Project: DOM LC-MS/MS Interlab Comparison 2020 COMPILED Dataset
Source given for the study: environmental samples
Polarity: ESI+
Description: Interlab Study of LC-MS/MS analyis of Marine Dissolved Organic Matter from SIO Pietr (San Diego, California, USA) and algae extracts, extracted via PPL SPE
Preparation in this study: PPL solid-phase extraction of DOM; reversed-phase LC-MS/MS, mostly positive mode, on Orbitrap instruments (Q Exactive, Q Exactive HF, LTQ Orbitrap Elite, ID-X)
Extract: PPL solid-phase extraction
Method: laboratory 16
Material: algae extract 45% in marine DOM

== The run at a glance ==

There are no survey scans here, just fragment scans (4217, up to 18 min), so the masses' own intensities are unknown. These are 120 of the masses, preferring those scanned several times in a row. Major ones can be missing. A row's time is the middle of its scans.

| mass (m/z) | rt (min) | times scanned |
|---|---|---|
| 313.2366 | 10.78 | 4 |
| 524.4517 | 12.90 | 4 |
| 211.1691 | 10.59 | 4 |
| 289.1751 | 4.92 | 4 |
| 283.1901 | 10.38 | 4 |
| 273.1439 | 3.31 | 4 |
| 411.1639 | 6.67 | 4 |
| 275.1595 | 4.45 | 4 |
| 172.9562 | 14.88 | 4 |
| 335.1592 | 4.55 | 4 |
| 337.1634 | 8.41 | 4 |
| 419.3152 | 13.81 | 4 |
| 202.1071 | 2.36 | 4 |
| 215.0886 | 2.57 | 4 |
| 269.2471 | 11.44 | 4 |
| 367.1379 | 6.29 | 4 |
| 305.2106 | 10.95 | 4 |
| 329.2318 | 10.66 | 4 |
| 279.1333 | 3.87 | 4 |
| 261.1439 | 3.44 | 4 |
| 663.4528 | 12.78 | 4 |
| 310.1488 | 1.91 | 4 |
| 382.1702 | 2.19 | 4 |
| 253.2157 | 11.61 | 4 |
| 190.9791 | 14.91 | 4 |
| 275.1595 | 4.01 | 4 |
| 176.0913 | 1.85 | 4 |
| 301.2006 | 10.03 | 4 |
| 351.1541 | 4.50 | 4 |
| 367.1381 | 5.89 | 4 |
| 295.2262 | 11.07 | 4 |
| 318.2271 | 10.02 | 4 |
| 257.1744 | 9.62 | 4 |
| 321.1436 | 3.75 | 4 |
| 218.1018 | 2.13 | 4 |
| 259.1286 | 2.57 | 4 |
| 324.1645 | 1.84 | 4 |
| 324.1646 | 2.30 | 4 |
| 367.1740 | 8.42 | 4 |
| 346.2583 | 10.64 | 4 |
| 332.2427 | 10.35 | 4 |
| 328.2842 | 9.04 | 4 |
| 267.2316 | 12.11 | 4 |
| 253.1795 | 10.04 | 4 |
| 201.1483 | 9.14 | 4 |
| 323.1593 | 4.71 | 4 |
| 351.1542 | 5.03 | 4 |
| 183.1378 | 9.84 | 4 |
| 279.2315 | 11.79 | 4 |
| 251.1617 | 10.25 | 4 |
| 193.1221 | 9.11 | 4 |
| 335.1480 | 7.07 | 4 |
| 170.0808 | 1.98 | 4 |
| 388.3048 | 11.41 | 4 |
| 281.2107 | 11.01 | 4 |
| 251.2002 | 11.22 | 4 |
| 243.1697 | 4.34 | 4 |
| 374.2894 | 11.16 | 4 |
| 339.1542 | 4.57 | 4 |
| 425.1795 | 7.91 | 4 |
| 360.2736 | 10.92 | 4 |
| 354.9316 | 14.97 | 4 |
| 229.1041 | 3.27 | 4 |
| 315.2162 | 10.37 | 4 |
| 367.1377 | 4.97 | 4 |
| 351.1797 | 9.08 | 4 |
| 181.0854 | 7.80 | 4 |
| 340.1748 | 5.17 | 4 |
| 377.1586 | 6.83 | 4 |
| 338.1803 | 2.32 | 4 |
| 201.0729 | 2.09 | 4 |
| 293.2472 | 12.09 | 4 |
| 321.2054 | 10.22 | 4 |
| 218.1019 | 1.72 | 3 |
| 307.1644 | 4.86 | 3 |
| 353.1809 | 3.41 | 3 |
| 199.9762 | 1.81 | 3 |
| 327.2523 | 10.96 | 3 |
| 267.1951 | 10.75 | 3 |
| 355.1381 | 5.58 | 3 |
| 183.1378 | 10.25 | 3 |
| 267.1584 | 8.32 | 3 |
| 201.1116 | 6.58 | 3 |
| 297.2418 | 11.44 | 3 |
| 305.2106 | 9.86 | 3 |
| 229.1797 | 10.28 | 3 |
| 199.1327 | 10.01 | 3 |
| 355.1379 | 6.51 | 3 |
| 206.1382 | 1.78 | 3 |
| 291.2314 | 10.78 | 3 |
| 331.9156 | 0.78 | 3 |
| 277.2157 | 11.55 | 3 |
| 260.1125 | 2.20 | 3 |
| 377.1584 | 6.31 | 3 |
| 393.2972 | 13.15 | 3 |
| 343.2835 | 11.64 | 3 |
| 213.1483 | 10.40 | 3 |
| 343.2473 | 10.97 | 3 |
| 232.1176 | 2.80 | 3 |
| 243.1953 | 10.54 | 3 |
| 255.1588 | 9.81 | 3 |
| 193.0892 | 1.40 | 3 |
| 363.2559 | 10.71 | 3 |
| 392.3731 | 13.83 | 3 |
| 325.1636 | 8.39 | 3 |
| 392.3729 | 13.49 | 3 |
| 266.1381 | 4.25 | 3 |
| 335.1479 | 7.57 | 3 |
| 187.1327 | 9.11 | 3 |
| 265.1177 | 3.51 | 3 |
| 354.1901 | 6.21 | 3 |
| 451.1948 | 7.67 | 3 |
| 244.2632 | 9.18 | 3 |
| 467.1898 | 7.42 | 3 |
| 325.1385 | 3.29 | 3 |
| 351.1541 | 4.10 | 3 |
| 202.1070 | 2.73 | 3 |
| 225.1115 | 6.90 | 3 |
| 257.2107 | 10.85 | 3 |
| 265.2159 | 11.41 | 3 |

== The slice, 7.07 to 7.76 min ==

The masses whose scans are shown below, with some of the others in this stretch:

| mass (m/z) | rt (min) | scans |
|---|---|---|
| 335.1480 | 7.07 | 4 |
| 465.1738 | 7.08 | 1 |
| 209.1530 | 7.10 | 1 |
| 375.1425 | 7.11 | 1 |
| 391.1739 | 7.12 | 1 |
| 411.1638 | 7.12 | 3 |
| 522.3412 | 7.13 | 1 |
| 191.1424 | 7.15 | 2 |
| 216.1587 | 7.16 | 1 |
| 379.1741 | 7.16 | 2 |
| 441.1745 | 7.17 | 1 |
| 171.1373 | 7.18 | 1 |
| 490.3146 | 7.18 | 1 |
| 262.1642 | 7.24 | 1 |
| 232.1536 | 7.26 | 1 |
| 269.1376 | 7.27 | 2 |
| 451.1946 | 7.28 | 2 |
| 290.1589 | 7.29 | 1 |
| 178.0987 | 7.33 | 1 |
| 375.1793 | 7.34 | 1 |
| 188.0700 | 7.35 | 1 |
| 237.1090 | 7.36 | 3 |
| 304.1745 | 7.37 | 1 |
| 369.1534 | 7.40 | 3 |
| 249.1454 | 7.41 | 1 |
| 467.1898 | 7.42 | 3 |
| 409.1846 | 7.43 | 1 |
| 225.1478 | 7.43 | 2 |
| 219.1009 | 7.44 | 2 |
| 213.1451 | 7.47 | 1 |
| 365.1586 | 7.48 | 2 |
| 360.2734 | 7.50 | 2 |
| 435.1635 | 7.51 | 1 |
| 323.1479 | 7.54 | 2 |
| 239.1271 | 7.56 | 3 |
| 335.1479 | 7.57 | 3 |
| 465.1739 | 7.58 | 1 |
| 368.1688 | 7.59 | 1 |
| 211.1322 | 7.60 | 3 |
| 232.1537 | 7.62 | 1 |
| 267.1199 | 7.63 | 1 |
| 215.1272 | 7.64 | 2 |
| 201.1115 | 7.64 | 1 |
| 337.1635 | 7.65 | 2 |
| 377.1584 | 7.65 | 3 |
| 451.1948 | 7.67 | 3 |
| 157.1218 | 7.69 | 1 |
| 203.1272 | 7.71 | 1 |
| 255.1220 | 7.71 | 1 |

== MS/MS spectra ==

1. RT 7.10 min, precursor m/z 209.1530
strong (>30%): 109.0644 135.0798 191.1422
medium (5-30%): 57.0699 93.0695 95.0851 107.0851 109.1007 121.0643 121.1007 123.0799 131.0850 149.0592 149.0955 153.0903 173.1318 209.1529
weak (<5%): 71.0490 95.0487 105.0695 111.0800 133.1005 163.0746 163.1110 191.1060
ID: Likely formula C13H20O2 ([M+H]+, ion C13H21O2+). (p = 0.83).
Fragment ions:
- 57.0699: C4H9+ (loss of C9H12O2)
- 93.0695: C7H9+ (loss of C6H12O2)
- 95.0851: C7H11+ (loss of C6H10O2)
- 107.0851: C8H11+ (loss of C5H10O2)
- 109.0644: C7H9O+ (loss of C6H12O)
- 109.1007: C8H13+ (loss of C5H8O2)
- 111.0800: C7H11O+ (loss of C6H10O)
- 121.0643: C8H9O+ (loss of C5H12O)
- 121.1007: C9H13+ (loss of C4H8O2)
- 123.0799: C8H11O+ (loss of C5H10O)
- 131.0850: C10H11+
- 135.0798: C9H11O+ (loss of C4H10O)
- 149.0955: C10H13O+ (loss of C3H8O)
- 153.0903: C9H13O2+ (loss of C4H8)
- 163.1110: C11H15O+ (loss of C2H6O)
- 173.1318: C13H17+ (loss of 2 H2O)
- 191.1422: C13H19O+ (loss of H2O)
- 209.1529: C13H21O2+ (precursor)

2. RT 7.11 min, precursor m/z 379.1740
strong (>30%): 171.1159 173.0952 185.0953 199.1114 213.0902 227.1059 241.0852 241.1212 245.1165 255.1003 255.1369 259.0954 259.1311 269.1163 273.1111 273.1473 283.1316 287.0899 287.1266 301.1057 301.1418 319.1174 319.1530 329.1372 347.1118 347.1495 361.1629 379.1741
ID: Likely formula C20H26O7 ([M+H]+, ion C20H27O7+). (p = 0.87).
Fragment ions:
- 171.1159: C13H15+
- 173.0952: C12H13O+
- 185.0953: C13H13O+ (loss of C7H14O6)
- 199.1114: C14H15O+ (loss of C6H12O6)
- 213.0902: C14H13O2+ (loss of C6H14O5)
- 227.1059: C15H15O2+ (loss of C5H12O5)
- 241.1212: C16H17O2+ (loss of C4H10O5)
- 245.1165: C15H17O3+ (loss of C5H10O4)
- 255.1369: C17H19O2+ (loss of C3H8O5)
- 259.0954: C15H15O4+ (loss of C5H12O3)
- 269.1163: C17H17O3+
- 273.1111: C16H17O4+ (loss of C4H10O3)
- 273.1473: C17H21O3+ (loss of C3H6O4)
- 283.1316: C18H19O3+
- 287.1266: C17H19O4+ (loss of C3H8O3)
- 301.1057: C17H17O5+
- 301.1418: C18H21O4+ (loss of C2H6O3)
- 319.1174: C17H19O6+ (loss of C3H8O)
- 319.1530: C18H23O5+ (loss of C2H4O2)
- 329.1372: C19H21O5+
- 361.1629: C20H25O6+ (loss of H2O)
- 379.1741: C20H27O7+ (precursor)

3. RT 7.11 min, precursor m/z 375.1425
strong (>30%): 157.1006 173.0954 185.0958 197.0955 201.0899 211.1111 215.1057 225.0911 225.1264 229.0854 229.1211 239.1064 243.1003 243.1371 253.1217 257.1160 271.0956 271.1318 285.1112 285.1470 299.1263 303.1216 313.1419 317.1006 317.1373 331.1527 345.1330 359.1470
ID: The ion is C20H23O7+. Possibly formed in the source. (p = 0.93).
Fragment ions:
- 157.1006: C12H13+
- 173.0954: C12H13O+
- 185.0958: C13H13O+ (loss of C7H10O6)
- 197.0955: C14H13O+ (loss of C6H10O6)
- 201.0899: C13H13O2+ (loss of C7H10O5)
- 211.1111: C15H15O+ (loss of C5H8O6)
- 215.1057: C14H15O2+ (loss of C6H8O5)
- 225.0911: C15H13O2+ (loss of C5H10O5)
- 225.1264: C16H17O+ (loss of C4H6O6)
- 229.0854: C14H13O3+ (loss of C6H10O4)
- 229.1211: C15H17O2+ (loss of C5H6O5)
- 239.1064: C16H15O2+ (loss of C4H8O5)
- 243.1003: C15H15O3+ (loss of C5H8O4)
- 243.1371: C16H19O2+ (loss of C4H4O5)
- 253.1217: C17H17O2+ (loss of C3H6O5)
- 257.1160: C16H17O3+ (loss of C4H6O4)
- 271.0956: C16H15O4+ (loss of C4H8O3)
- 271.1318: C17H19O3+ (loss of C3H4O4)
- 285.1112: C17H17O4+ (loss of C3H6O3)
- 285.1470: C18H21O3+ (loss of C2H2O4)
- 299.1263: C18H19O4+ (loss of C2H4O3)
- 303.1216: C17H19O5+ (loss of C3H4O2)
- 313.1419: C19H21O4+ (loss of CH2O3)
- 317.1006: C17H17O6+ (loss of C3H6O)
- 317.1373: C18H21O5+ (loss of C2H2O2)
- 331.1527: C19H23O5+ (loss of CO2)
- 345.1330: C19H21O6+ (loss of CH2O)

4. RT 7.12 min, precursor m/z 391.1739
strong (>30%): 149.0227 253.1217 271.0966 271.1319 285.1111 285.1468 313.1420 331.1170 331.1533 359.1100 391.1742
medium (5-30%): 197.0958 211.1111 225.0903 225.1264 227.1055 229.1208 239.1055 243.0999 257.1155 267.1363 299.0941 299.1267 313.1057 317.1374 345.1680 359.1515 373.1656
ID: Likely formula C21H26O7 ([M+H]+, ion C21H27O7+). (p = 0.92).
Fragment ions:
- 149.0227: C8H5O3+
- 197.0958: C14H13O+ (loss of C7H14O6)
- 211.1111: C15H15O+ (loss of C6H12O6)
- 225.0903: C15H13O2+ (loss of C6H14O5)
- 225.1264: C16H17O+ (loss of C5H10O6)
- 227.1055: C15H15O2+ (loss of C6H12O5)
- 229.1208: C15H17O2+ (loss of C6H10O5)
- 239.1055: C16H15O2+ (loss of C5H12O5)
- 253.1217: C17H17O2+ (loss of C4H10O5)
- 267.1363: C18H19O2+ (loss of C3H8O5)
- 271.0966: C16H15O4+ (loss of C5H12O3)
- 271.1319: C17H19O3+ (loss of C4H8O4)
- 285.1111: C17H17O4+ (loss of C4H10O3)
- 285.1468: C18H21O3+ (loss of C3H6O4)
- 299.1267: C18H19O4+ (loss of C3H8O3)
- 313.1057: C18H17O5+
- 313.1420: C19H21O4+ (loss of C2H6O3)
- 317.1374: C18H21O5+ (loss of C3H6O2)
- 331.1170: C18H19O6+ (loss of C3H8O)
- 331.1533: C19H23O5+ (loss of C2H4O2)
- 345.1680: C20H25O5+ (loss of CH2O2)
- 391.1742: C21H27O7+ (precursor)
Chance of each structure for C21H26O7 [M+H]+:
- C=C1CC23CC1(O)CCC2C12C=COC(O1)C(C)(C(=O)OC)C2C3C(=O)OC 0.07
- Salvinorin B, COC(=O)C1CC(O)C(=O)C2C1(C)CCC1C(=O)OC(c3ccoc3)CC12C 0.05
- COC1=CC(O)C2CC3OC(=O)CC4C(C)=C(OC)C(=O)C(C2(C)C1=O)C34C 0.04
- something else 0.84

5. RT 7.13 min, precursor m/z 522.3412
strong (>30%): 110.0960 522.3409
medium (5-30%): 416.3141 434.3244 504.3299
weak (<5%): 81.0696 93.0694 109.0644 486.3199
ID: The ion is C29H48NO7+. (p = 0.99).
Fragment ions:
- 93.0694: C7H9+
- 109.0644: C7H9O+
- 110.0960: C7H12N+
- 416.3141: C26H42NO3+ (loss of C3H6O4)
- 434.3244: C26H44NO4+ (loss of C3H4O3)
- 486.3199: C29H44NO5+ (loss of 2 H2O)
- 504.3299: C29H46NO6+ (loss of H2O)
- 522.3409: C29H48NO7+ (precursor)

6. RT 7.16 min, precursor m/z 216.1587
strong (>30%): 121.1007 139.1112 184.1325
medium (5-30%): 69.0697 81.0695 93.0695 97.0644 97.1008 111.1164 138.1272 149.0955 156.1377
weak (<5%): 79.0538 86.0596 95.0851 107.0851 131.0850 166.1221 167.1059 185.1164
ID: Likely formula C11H21NO3 ([M+H]+, ion C11H22NO3+). (p = 1.00). Class: Fatty Acyls.
Fragment ions:
- 69.0697: C5H9+ (loss of C6H13NO3)
- 81.0695: C6H9+ (loss of C5H13NO3)
- 93.0695: C7H9+
- 95.0851: C7H11+ (loss of C4H11NO3)
- 97.0644: C6H9O+ (loss of C5H13NO2)
- 97.1008: C7H13+ (loss of C4H9NO3)
- 107.0851: C8H11+
- 111.1164: C8H15+ (loss of C3H7NO3)
- 121.1007: C9H13+
- 138.1272: C9H16N+ (loss of C2H6O3)
- 139.1112: C9H15O+ (loss of C2H7NO2)
- 149.0955: C10H13O+
- 156.1377: C9H18NO+ (loss of C2H4O2)
- 166.1221: C10H16NO+
- 184.1325: C10H18NO2+ (loss of CH4O)

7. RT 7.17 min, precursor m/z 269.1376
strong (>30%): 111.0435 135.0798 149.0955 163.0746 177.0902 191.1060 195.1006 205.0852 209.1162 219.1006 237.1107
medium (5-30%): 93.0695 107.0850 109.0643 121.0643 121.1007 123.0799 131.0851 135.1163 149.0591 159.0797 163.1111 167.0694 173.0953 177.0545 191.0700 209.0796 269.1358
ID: The ion is C14H21O5+. (p = 1.00).
Fragment ions:
- 93.0695: C7H9+ (loss of C7H12O5)
- 107.0850: C8H11+ (loss of C6H10O5)
- 109.0643: C7H9O+ (loss of C7H12O4)
- 111.0435: C6H7O2+ (loss of C8H14O3)
- 121.0643: C8H9O+ (loss of C6H12O4)
- 121.1007: C9H13+ (loss of C5H8O5)
- 123.0799: C8H11O+ (loss of C6H10O4)
- 131.0851: C10H11+ (loss of C4H10O5)
- 135.0798: C9H11O+ (loss of C5H10O4)
- 135.1163: C10H15+ (loss of C4H6O5)
- 149.0591: C9H9O2+ (loss of C5H12O3)
- 149.0955: C10H13O+ (loss of C4H8O4)
- 159.0797: C11H11O+
- 163.0746: C10H11O2+ (loss of C4H10O3)
- 163.1111: C11H15O+ (loss of C3H6O4)
- 167.0694: C9H11O3+ (loss of C5H10O2)
- 173.0953: C12H13O+
- 177.0902: C11H13O2+ (loss of C3H8O3)
- 191.0700: C11H11O3+
- 191.1060: C12H15O2+ (loss of C2H6O3)
- 195.1006: C11H15O3+ (loss of C3H6O2)
- 205.0852: C12H13O3+
- 209.0796: C11H13O4+ (loss of C3H8O)
- 209.1162: C12H17O3+ (loss of C2H4O2)
- 219.1006: C13H15O3+
- 237.1107: C13H17O4+ (loss of CH4O)
- 269.1358: C14H21O5+ (precursor)

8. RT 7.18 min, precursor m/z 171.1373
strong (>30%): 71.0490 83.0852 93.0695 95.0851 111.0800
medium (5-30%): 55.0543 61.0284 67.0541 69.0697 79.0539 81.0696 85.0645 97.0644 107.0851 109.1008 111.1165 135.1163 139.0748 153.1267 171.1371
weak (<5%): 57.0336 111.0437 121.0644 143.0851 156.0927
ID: The ion is C10H19O2+. (p = 1.00).
Fragment ions:
- 55.0543: C4H7+ (loss of C6H12O2)
- 61.0284: C2H5O2+ (loss of C8H14)
- 67.0541: C5H7+ (loss of C5H12O2)
- 69.0697: C5H9+ (loss of C5H10O2)
- 71.0490: C4H7O+ (loss of C6H12O)
- 79.0539: C6H7+
- 81.0696: C6H9+ (loss of C4H10O2)
- 83.0852: C6H11+ (loss of C4H8O2)
- 85.0645: C5H9O+ (loss of C5H10O)
- 93.0695: C7H9+
- 95.0851: C7H11+ (loss of C3H8O2)
- 97.0644: C6H9O+ (loss of C4H10O)
- 107.0851: C8H11+
- 109.1008: C8H13+ (loss of C2H6O2)
- 111.0800: C7H11O+ (loss of C3H8O)
- 111.1165: C8H15+ (loss of C2H4O2)
- 135.1163: C10H15+ (loss of 2 H2O)
- 153.1267: C10H17O+ (loss of H2O)
- 171.1371: C10H19O2+ (precursor)

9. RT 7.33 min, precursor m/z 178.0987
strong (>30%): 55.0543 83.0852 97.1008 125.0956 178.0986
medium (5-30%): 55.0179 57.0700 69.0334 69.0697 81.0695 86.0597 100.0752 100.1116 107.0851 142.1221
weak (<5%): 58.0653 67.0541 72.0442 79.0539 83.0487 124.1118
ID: Likely formula C8H16ClNO ([M+H]+, ion C8H17ClNO+). (p = 0.94).
Fragment ions:
- 55.0179: C3H3O+
- 55.0543: C4H7+ (loss of C4H10ClNO)
- 57.0700: C4H9+ (loss of C4H8ClNO)
- 67.0541: C5H7+
- 69.0334: C4H5O+
- 69.0697: C5H9+ (loss of C3H8ClNO)
- 72.0442: C3H6NO+ (loss of C5H11Cl)
- 79.0539: C6H7+
- 81.0695: C6H9+
- 83.0487: C5H7O+
- 83.0852: C6H11+ (loss of C2H6ClNO)
- 86.0597: C4H8NO+ (loss of C4H9Cl)
- 97.1008: C7H13+ (loss of CH4ClNO)
- 100.0752: C5H10NO+ (loss of C3H7Cl)
- 100.1116: C6H14N+ (loss of C2H3ClO)
- 142.1221: C8H16NO+ (loss of HCl)
- 178.0986: C8H17ClNO+ (precursor)
Chance of each structure for C8H16ClNO [M+H]+:
- 8-chlorooctanamide, NC(=O)CCCCCCCCl 0.52
- something else 0.48

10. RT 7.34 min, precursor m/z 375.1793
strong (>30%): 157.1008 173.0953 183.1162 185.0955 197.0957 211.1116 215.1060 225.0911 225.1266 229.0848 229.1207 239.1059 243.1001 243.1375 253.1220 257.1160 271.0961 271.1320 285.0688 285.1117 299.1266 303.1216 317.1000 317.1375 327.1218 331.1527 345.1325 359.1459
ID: The ion is C21H27O6+. (p = 0.98).
Fragment ions:
- 157.1008: C12H13+
- 173.0953: C12H13O+
- 183.1162: C14H15+ (loss of C7H12O6)
- 185.0955: C13H13O+ (loss of C8H14O5)
- 197.0957: C14H13O+ (loss of C7H14O5)
- 211.1116: C15H15O+ (loss of C6H12O5)
- 215.1060: C14H15O2+ (loss of C7H12O4)
- 225.0911: C15H13O2+ (loss of C6H14O4)
- 225.1266: C16H17O+ (loss of C5H10O5)
- 229.0848: C14H13O3+ (loss of C7H14O3)
- 229.1207: C15H17O2+ (loss of C6H10O4)
- 239.1059: C16H15O2+ (loss of C5H12O4)
- 243.1001: C15H15O3+ (loss of C6H12O3)
- 243.1375: C16H19O2+ (loss of C5H8O4)
- 253.1220: C17H17O2+ (loss of C4H10O4)
- 257.1160: C16H17O3+ (loss of C5H10O3)
- 271.0961: C16H15O4+ (loss of C5H12O2)
- 271.1320: C17H19O3+ (loss of C4H8O3)
- 285.1117: C17H17O4+ (loss of C4H10O2)
- 299.1266: C18H19O4+ (loss of C3H8O2)
- 303.1216: C17H19O5+ (loss of C4H8O)
- 317.1000: C17H17O6+ (loss of C4H10)
- 317.1375: C18H21O5+ (loss of C3H6O)
- 327.1218: C19H19O5+
- 331.1527: C19H23O5+ (loss of C2H4O)
- 345.1325: C19H21O6+ (loss of C2H6)

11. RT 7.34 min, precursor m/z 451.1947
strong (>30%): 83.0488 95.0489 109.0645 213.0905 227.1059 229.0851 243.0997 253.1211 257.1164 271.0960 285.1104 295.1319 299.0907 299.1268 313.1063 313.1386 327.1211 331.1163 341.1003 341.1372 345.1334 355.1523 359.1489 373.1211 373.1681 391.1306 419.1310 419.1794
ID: The ion is C23H31O9+. (p = 0.94).
Fragment ions:
- 83.0488: C5H7O+
- 95.0489: C6H7O+
- 109.0645: C7H9O+
- 213.0905: C14H13O2+
- 227.1059: C15H15O2+
- 229.0851: C14H13O3+
- 253.1211: C17H17O2+ (loss of C6H14O7)
- 257.1164: C16H17O3+ (loss of C7H14O6)
- 271.0960: C16H15O4+ (loss of C7H16O5)
- 299.1268: C18H19O4+ (loss of C5H12O5)
- 331.1163: C18H19O6+ (loss of C5H12O3)
- 341.1372: C20H21O5+
- 345.1334: C19H21O6+ (loss of C4H10O3)
- 355.1523: C21H23O5+
- 359.1489: C20H23O6+ (loss of C3H8O3)

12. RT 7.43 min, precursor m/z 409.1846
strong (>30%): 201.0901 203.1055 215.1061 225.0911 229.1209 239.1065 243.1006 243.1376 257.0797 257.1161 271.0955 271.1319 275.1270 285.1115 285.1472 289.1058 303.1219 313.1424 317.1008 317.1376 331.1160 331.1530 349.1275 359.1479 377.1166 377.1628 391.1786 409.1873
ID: Likely formula C21H28O8 ([M+H]+, ion C21H29O8+). (p = 0.93).
Fragment ions:
- 201.0901: C13H13O2+
- 203.1055: C13H15O2+
- 215.1061: C14H15O2+ (loss of C7H14O6)
- 229.1209: C15H17O2+ (loss of C6H12O6)
- 243.1006: C15H15O3+ (loss of C6H14O5)
- 243.1376: C16H19O2+ (loss of C5H10O6)
- 257.1161: C16H17O3+ (loss of C5H12O5)
- 271.1319: C17H19O3+ (loss of C4H10O5)
- 275.1270: C16H19O4+ (loss of C5H10O4)
- 285.1472: C18H21O3+ (loss of C3H8O5)
- 289.1058: C16H17O5+ (loss of C5H12O3)
- 303.1219: C17H19O5+ (loss of C4H10O3)
- 313.1424: C19H21O4+
- 317.1376: C18H21O5+ (loss of C3H8O3)
- 331.1160: C18H19O6+
- 331.1530: C19H23O5+ (loss of C2H6O3)
- 349.1275: C18H21O7+ (loss of C3H8O)
- 359.1479: C20H23O6+
- 409.1873: C21H29O8+ (precursor)

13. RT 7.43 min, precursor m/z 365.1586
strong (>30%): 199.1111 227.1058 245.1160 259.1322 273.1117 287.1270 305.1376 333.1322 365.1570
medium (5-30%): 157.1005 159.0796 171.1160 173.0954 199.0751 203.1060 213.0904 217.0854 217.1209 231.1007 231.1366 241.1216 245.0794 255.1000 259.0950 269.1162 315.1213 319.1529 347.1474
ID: Likely formula C19H24O7 ([M+H]+, ion C19H25O7+). (p = 0.86).
Fragment ions:
- 157.1005: C12H13+
- 159.0796: C11H11O+
- 171.1160: C13H15+ (loss of C6H10O7)
- 173.0954: C12H13O+ (loss of C7H12O6)
- 199.0751: C13H11O2+ (loss of C6H14O5)
- 199.1111: C14H15O+ (loss of C5H10O6)
- 203.1060: C13H15O2+ (loss of C6H10O5)
- 213.0904: C14H13O2+ (loss of C5H12O5)
- 217.0854: C13H13O3+ (loss of C6H12O4)
- 217.1209: C14H17O2+ (loss of C5H8O5)
- 227.1058: C15H15O2+ (loss of C4H10O5)
- 231.1007: C14H15O3+ (loss of C5H10O4)
- 231.1366: C15H19O2+ (loss of C4H6O5)
- 241.1216: C16H17O2+ (loss of C3H8O5)
- 245.0794: C14H13O4+ (loss of C5H12O3)
- 245.1160: C15H17O3+ (loss of C4H8O4)
- 255.1000: C16H15O3+
- 259.0950: C15H15O4+ (loss of C4H10O3)
- 259.1322: C16H19O3+ (loss of C3H6O4)
- 269.1162: C17H17O3+
- 273.1117: C16H17O4+ (loss of C3H8O3)
- 287.1270: C17H19O4+ (loss of C2H6O3)
- 305.1376: C17H21O5+ (loss of C2H4O2)
- 315.1213: C18H19O5+
- 319.1529: C18H23O5+ (loss of CH2O2)
- 333.1322: C18H21O6+ (loss of CH4O)
- 347.1474: C19H23O6+ (loss of H2O)
- 365.1570: C19H25O7+ (precursor)

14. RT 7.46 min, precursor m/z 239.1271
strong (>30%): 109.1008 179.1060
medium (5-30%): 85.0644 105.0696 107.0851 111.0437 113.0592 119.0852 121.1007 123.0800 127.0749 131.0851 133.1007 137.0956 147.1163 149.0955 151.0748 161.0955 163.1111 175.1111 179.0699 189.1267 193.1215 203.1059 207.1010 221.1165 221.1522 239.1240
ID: Likely formula C13H18O4 ([M+H]+, ion C13H19O4+). (p = 0.78).
Fragment ions:
- 85.0644: C5H9O+ (loss of C8H10O3)
- 105.0696: C8H9+ (loss of C5H10O4)
- 107.0851: C8H11+ (loss of C5H8O4)
- 109.1008: C8H13+ (loss of C5H6O4)
- 111.0437: C6H7O2+ (loss of C7H12O2)
- 113.0592: C6H9O2+ (loss of C7H10O2)
- 119.0852: C9H11+ (loss of C4H8O4)
- 121.1007: C9H13+ (loss of C4H6O4)
- 123.0800: C8H11O+ (loss of C5H8O3)
- 127.0749: C7H11O2+ (loss of C6H8O2)
- 131.0851: C10H11+ (loss of C3H8O4)
- 133.1007: C10H13+ (loss of C3H6O4)
- 137.0956: C9H13O+ (loss of C4H6O3)
- 147.1163: C11H15+ (loss of C2H4O4)
- 149.0955: C10H13O+ (loss of C3H6O3)
- 151.0748: C9H11O2+ (loss of C4H8O2)
- 161.0955: C11H13O+ (loss of C2H6O3)
- 163.1111: C11H15O+ (loss of C2H4O3)
- 175.1111: C12H15O+ (loss of CH2O2 + H2O)
- 179.0699: C10H11O3+ (loss of C3H8O)
- 179.1060: C11H15O2+ (loss of C2H4O2)
- 193.1215: C12H17O2+ (loss of CH2O2)
- 203.1059: C13H15O2+ (loss of 2 H2O)
- 207.1010: C12H15O3+ (loss of CH4O)
- 221.1165: C13H17O3+ (loss of H2O)

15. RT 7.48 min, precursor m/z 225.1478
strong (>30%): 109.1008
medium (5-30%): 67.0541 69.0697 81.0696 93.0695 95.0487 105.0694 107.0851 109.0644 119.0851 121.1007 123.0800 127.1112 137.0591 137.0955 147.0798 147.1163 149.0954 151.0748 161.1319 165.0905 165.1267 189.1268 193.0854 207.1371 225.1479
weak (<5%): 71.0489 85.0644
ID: Likely formula C13H20O3 ([M+H]+, ion C13H21O3+). (p = 0.87).
Fragment ions:
- 67.0541: C5H7+ (loss of C8H14O3)
- 69.0697: C5H9+ (loss of C8H12O3)
- 71.0489: C4H7O+ (loss of C9H14O2)
- 81.0696: C6H9+ (loss of C7H12O3)
- 85.0644: C5H9O+ (loss of C8H12O2)
- 93.0695: C7H9+ (loss of C6H12O3)
- 95.0487: C6H7O+ (loss of C7H14O2)
- 105.0694: C8H9+ (loss of C5H12O3)
- 107.0851: C8H11+ (loss of C5H10O3)
- 109.0644: C7H9O+ (loss of C6H12O2)
- 109.1008: C8H13+ (loss of C5H8O3)
- 119.0851: C9H11+ (loss of C4H10O3)
- 121.1007: C9H13+ (loss of C4H8O3)
- 123.0800: C8H11O+ (loss of C5H10O2)
- 127.1112: C8H15O+ (loss of C5H6O2)
- 137.0591: C8H9O2+ (loss of C5H12O)
- 137.0955: C9H13O+ (loss of C4H8O2)
- 147.0798: C10H11O+
- 147.1163: C11H15+ (loss of C2H6O3)
- 149.0954: C10H13O+ (loss of C3H8O2)
- 151.0748: C9H11O2+ (loss of C4H10O)
- 161.1319: C12H17+ (loss of CH2O2 + H2O)
- 165.0905: C10H13O2+ (loss of C3H8O)
- 165.1267: C11H17O+ (loss of C2H4O2)
- 189.1268: C13H17O+ (loss of 2 H2O)
- 207.1371: C13H19O2+ (loss of H2O)
- 225.1479: C13H21O3+ (precursor)

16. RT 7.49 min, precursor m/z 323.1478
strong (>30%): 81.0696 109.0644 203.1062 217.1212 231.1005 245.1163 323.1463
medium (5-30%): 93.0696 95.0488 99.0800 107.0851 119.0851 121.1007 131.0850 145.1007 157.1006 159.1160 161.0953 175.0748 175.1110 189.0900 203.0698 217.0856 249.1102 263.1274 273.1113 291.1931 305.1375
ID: The ion is C17H23O6+. (p = 1.00).
Fragment ions:
- 81.0696: C6H9+
- 93.0696: C7H9+
- 95.0488: C6H7O+
- 99.0800: C6H11O+
- 107.0851: C8H11+
- 109.0644: C7H9O+
- 119.0851: C9H11+
- 121.1007: C9H13+
- 131.0850: C10H11+ (loss of C7H12O6)
- 145.1007: C11H13+ (loss of C6H10O6)
- 157.1006: C12H13+ (loss of C5H10O6)
- 159.1160: C12H15+ (loss of C5H8O6)
- 161.0953: C11H13O+ (loss of C6H10O5)
- 175.0748: C11H11O2+ (loss of C6H12O4)
- 175.1110: C12H15O+ (loss of C5H8O5)
- 189.0900: C12H13O2+ (loss of C5H10O4)
- 203.0698: C12H11O3+ (loss of C5H12O3)
- 203.1062: C13H15O2+ (loss of C4H8O4)
- 217.0856: C13H13O3+ (loss of C4H10O3)
- 217.1212: C14H17O2+ (loss of C3H6O4)
- 231.1005: C14H15O3+ (loss of C3H8O3)
- 245.1163: C15H17O3+ (loss of C2H6O3)
- 263.1274: C15H19O4+ (loss of C2H4O2)
- 273.1113: C16H17O4+
- 305.1375: C17H21O5+ (loss of H2O)
- 323.1463: C17H23O6+ (precursor)

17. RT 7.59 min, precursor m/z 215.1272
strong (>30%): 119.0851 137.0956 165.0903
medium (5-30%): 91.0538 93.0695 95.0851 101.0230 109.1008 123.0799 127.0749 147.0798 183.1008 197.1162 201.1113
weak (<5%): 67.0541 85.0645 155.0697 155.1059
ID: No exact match. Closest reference: 10-Methoxy-10-oxodecanoic acid, COC(=O)CCCCCCCCC(=O)O ([M+H]+ 217.1434), shifted by -2.0157 (-H2). That gives C11H18O4 ([M+H]+). The formula is firmer than the structure.
Fragment ions:
- 67.0541: C5H7+ (loss of C6H12O4)
- 91.0538: C7H7+
- 93.0695: C7H9+ (loss of C4H10O4)
- 95.0851: C7H11+ (loss of C4H8O4)
- 109.1008: C8H13+ (loss of C3H6O4)
- 119.0851: C9H11+
- 137.0956: C9H13O+ (loss of C2H6O3)
- 147.0798: C10H11O+
- 165.0903: C10H13O2+
- 183.1008: C10H15O3+ (loss of CH4O)
- 201.1113: C10H17O4+ (loss of CH2)

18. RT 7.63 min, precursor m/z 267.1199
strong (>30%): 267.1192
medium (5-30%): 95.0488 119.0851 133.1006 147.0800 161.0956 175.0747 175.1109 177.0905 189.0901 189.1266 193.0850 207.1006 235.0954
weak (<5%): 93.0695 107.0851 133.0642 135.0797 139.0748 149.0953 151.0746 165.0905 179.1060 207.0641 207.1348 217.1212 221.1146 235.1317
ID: The ion is C12H20NaO5+. This ion alone may not settle the call. (p = 0.94).
Fragment ions:
- 93.0695: C7H9+ (loss of C5H11NaO5)
- 95.0488: C6H7O+ (loss of C6H13NaO4)
- 107.0851: C8H11+ (loss of C4H9NaO5)
- 119.0851: C9H11+
- 133.0642: C9H9O+
- 133.1006: C10H13+
- 135.0797: C9H11O+
- 139.0748: C8H11O2+ (loss of C4H9NaO3)
- 147.0800: C10H11O+
- 149.0953: C10H13O+
- 151.0746: C9H11O2+
- 161.0956: C11H13O+
- 165.0905: C10H13O2+
- 175.0747: C11H11O2+
- 175.1109: C12H15O+
- 177.0905: C11H13O2+
- 179.1060: C11H15O2+
- 189.0901: C12H13O2+
- 193.0850: C11H13O3+
- 207.1006: C12H15O3+
- 221.1146: C11H18NaO3+ (loss of CH2O2)
- 267.1192: C12H20NaO5+ (precursor)

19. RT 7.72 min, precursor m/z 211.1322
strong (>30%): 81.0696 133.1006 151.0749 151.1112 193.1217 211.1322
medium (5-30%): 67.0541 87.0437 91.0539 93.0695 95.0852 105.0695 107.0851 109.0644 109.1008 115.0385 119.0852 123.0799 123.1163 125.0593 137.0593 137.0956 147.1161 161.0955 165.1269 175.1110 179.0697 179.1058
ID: Formula C12H18O3, ion [M+H]+. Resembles Jasmonic acid (CCC=CCC1C(=O)CCC1CC(=O)O) but not peak for peak; possibly an isomer. Class: Fatty Acyls.
Fragment ions:
- 67.0541: C5H7+ (loss of C7H12O3)
- 81.0696: C6H9+ (loss of C6H10O3)
- 91.0539: C7H7+ (loss of C5H12O3)
- 93.0695: C7H9+ (loss of C5H10O3)
- 95.0852: C7H11+ (loss of C5H8O3)
- 105.0695: C8H9+ (loss of C4H10O3)
- 107.0851: C8H11+ (loss of C4H8O3)
- 109.0644: C7H9O+ (loss of C5H10O2)
- 109.1008: C8H13+ (loss of C4H6O3)
- 119.0852: C9H11+ (loss of C3H8O3)
- 123.0799: C8H11O+ (loss of C4H8O2)
- 123.1163: C9H15+ (loss of C3H4O3)
- 125.0593: C7H9O2+ (loss of C5H10O)
- 133.1006: C10H13+ (loss of C2H6O3)
- 137.0593: C8H9O2+ (loss of C4H10O)
- 147.1161: C11H15+ (loss of CH2O2 + H2O)
- 151.0749: C9H11O2+ (loss of C3H8O)
- 151.1112: C10H15O+ (loss of C2H4O2)
- 165.1269: C11H17O+ (loss of CH2O2)
- 175.1110: C12H15O+ (loss of 2 H2O)
- 193.1217: C12H17O2+ (loss of H2O)
- 211.1322: C12H19O3+ (precursor)

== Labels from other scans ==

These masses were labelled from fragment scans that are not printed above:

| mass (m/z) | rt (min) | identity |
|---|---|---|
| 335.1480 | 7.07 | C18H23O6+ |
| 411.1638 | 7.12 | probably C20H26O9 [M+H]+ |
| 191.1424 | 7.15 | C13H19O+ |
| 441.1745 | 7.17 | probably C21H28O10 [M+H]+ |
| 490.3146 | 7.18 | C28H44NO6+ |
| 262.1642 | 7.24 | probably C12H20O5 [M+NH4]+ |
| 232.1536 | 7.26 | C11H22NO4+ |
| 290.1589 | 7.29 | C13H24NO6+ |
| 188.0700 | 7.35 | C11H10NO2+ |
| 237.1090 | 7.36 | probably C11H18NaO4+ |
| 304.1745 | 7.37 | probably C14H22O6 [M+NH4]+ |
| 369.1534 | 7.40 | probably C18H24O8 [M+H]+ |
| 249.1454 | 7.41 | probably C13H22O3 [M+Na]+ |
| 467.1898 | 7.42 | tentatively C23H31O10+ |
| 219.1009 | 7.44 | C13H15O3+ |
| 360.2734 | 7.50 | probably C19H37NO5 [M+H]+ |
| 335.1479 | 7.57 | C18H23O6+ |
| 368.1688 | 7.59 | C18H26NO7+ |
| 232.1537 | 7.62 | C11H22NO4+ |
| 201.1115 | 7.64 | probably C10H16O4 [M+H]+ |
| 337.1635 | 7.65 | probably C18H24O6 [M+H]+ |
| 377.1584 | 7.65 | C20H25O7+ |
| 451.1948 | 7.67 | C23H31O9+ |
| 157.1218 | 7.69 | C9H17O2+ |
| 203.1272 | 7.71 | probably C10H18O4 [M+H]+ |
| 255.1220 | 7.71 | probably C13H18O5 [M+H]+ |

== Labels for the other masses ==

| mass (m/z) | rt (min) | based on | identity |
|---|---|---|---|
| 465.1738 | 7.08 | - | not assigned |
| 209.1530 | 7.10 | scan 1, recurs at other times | probably C13H20O2 [M+H]+ (perhaps background, or a peak's tail) |
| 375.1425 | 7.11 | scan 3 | probably C20H23O7+ |
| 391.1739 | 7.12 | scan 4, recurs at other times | probably C21H26O7 [M+H]+ (perhaps background, or a peak's tail) |
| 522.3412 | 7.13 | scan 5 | C29H48NO7+ |
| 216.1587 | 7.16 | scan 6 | probably C11H21NO3 [M+H]+ |
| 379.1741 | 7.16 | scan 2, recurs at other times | probably C20H26O7 [M+H]+ (perhaps background, or a peak's tail) |
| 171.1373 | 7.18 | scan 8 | C10H19O2+ |
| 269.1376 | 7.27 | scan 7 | C14H21O5+ |
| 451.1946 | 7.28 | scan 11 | C23H31O9+ |
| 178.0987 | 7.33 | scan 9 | probably C8H16ClNO [M+H]+ |
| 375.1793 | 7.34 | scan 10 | C21H27O6+ |
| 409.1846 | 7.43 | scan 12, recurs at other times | probably C21H28O8 [M+H]+ (perhaps background, or a peak's tail) |
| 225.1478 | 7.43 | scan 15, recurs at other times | probably C13H20O3 [M+H]+ (perhaps background, or a peak's tail) |
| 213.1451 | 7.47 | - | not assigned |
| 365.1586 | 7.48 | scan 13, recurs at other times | probably C19H24O7 [M+H]+ (perhaps background, or a peak's tail) |
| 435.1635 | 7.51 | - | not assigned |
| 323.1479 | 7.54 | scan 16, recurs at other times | C17H23O6+ (perhaps background, or a peak's tail) |
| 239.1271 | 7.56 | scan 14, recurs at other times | probably C13H18O4 [M+H]+ (perhaps background, or a peak's tail) |
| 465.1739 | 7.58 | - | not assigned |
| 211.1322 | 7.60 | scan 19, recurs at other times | tentatively Jasmonic acid or an isomer, C12H18O3 [M+H]+ (perhaps background, or a peak's tail) |
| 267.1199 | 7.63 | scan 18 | probably C12H20NaO5+ |
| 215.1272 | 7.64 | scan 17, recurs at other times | probably C11H18O4 [M+H]+ (perhaps background, or a peak's tail) |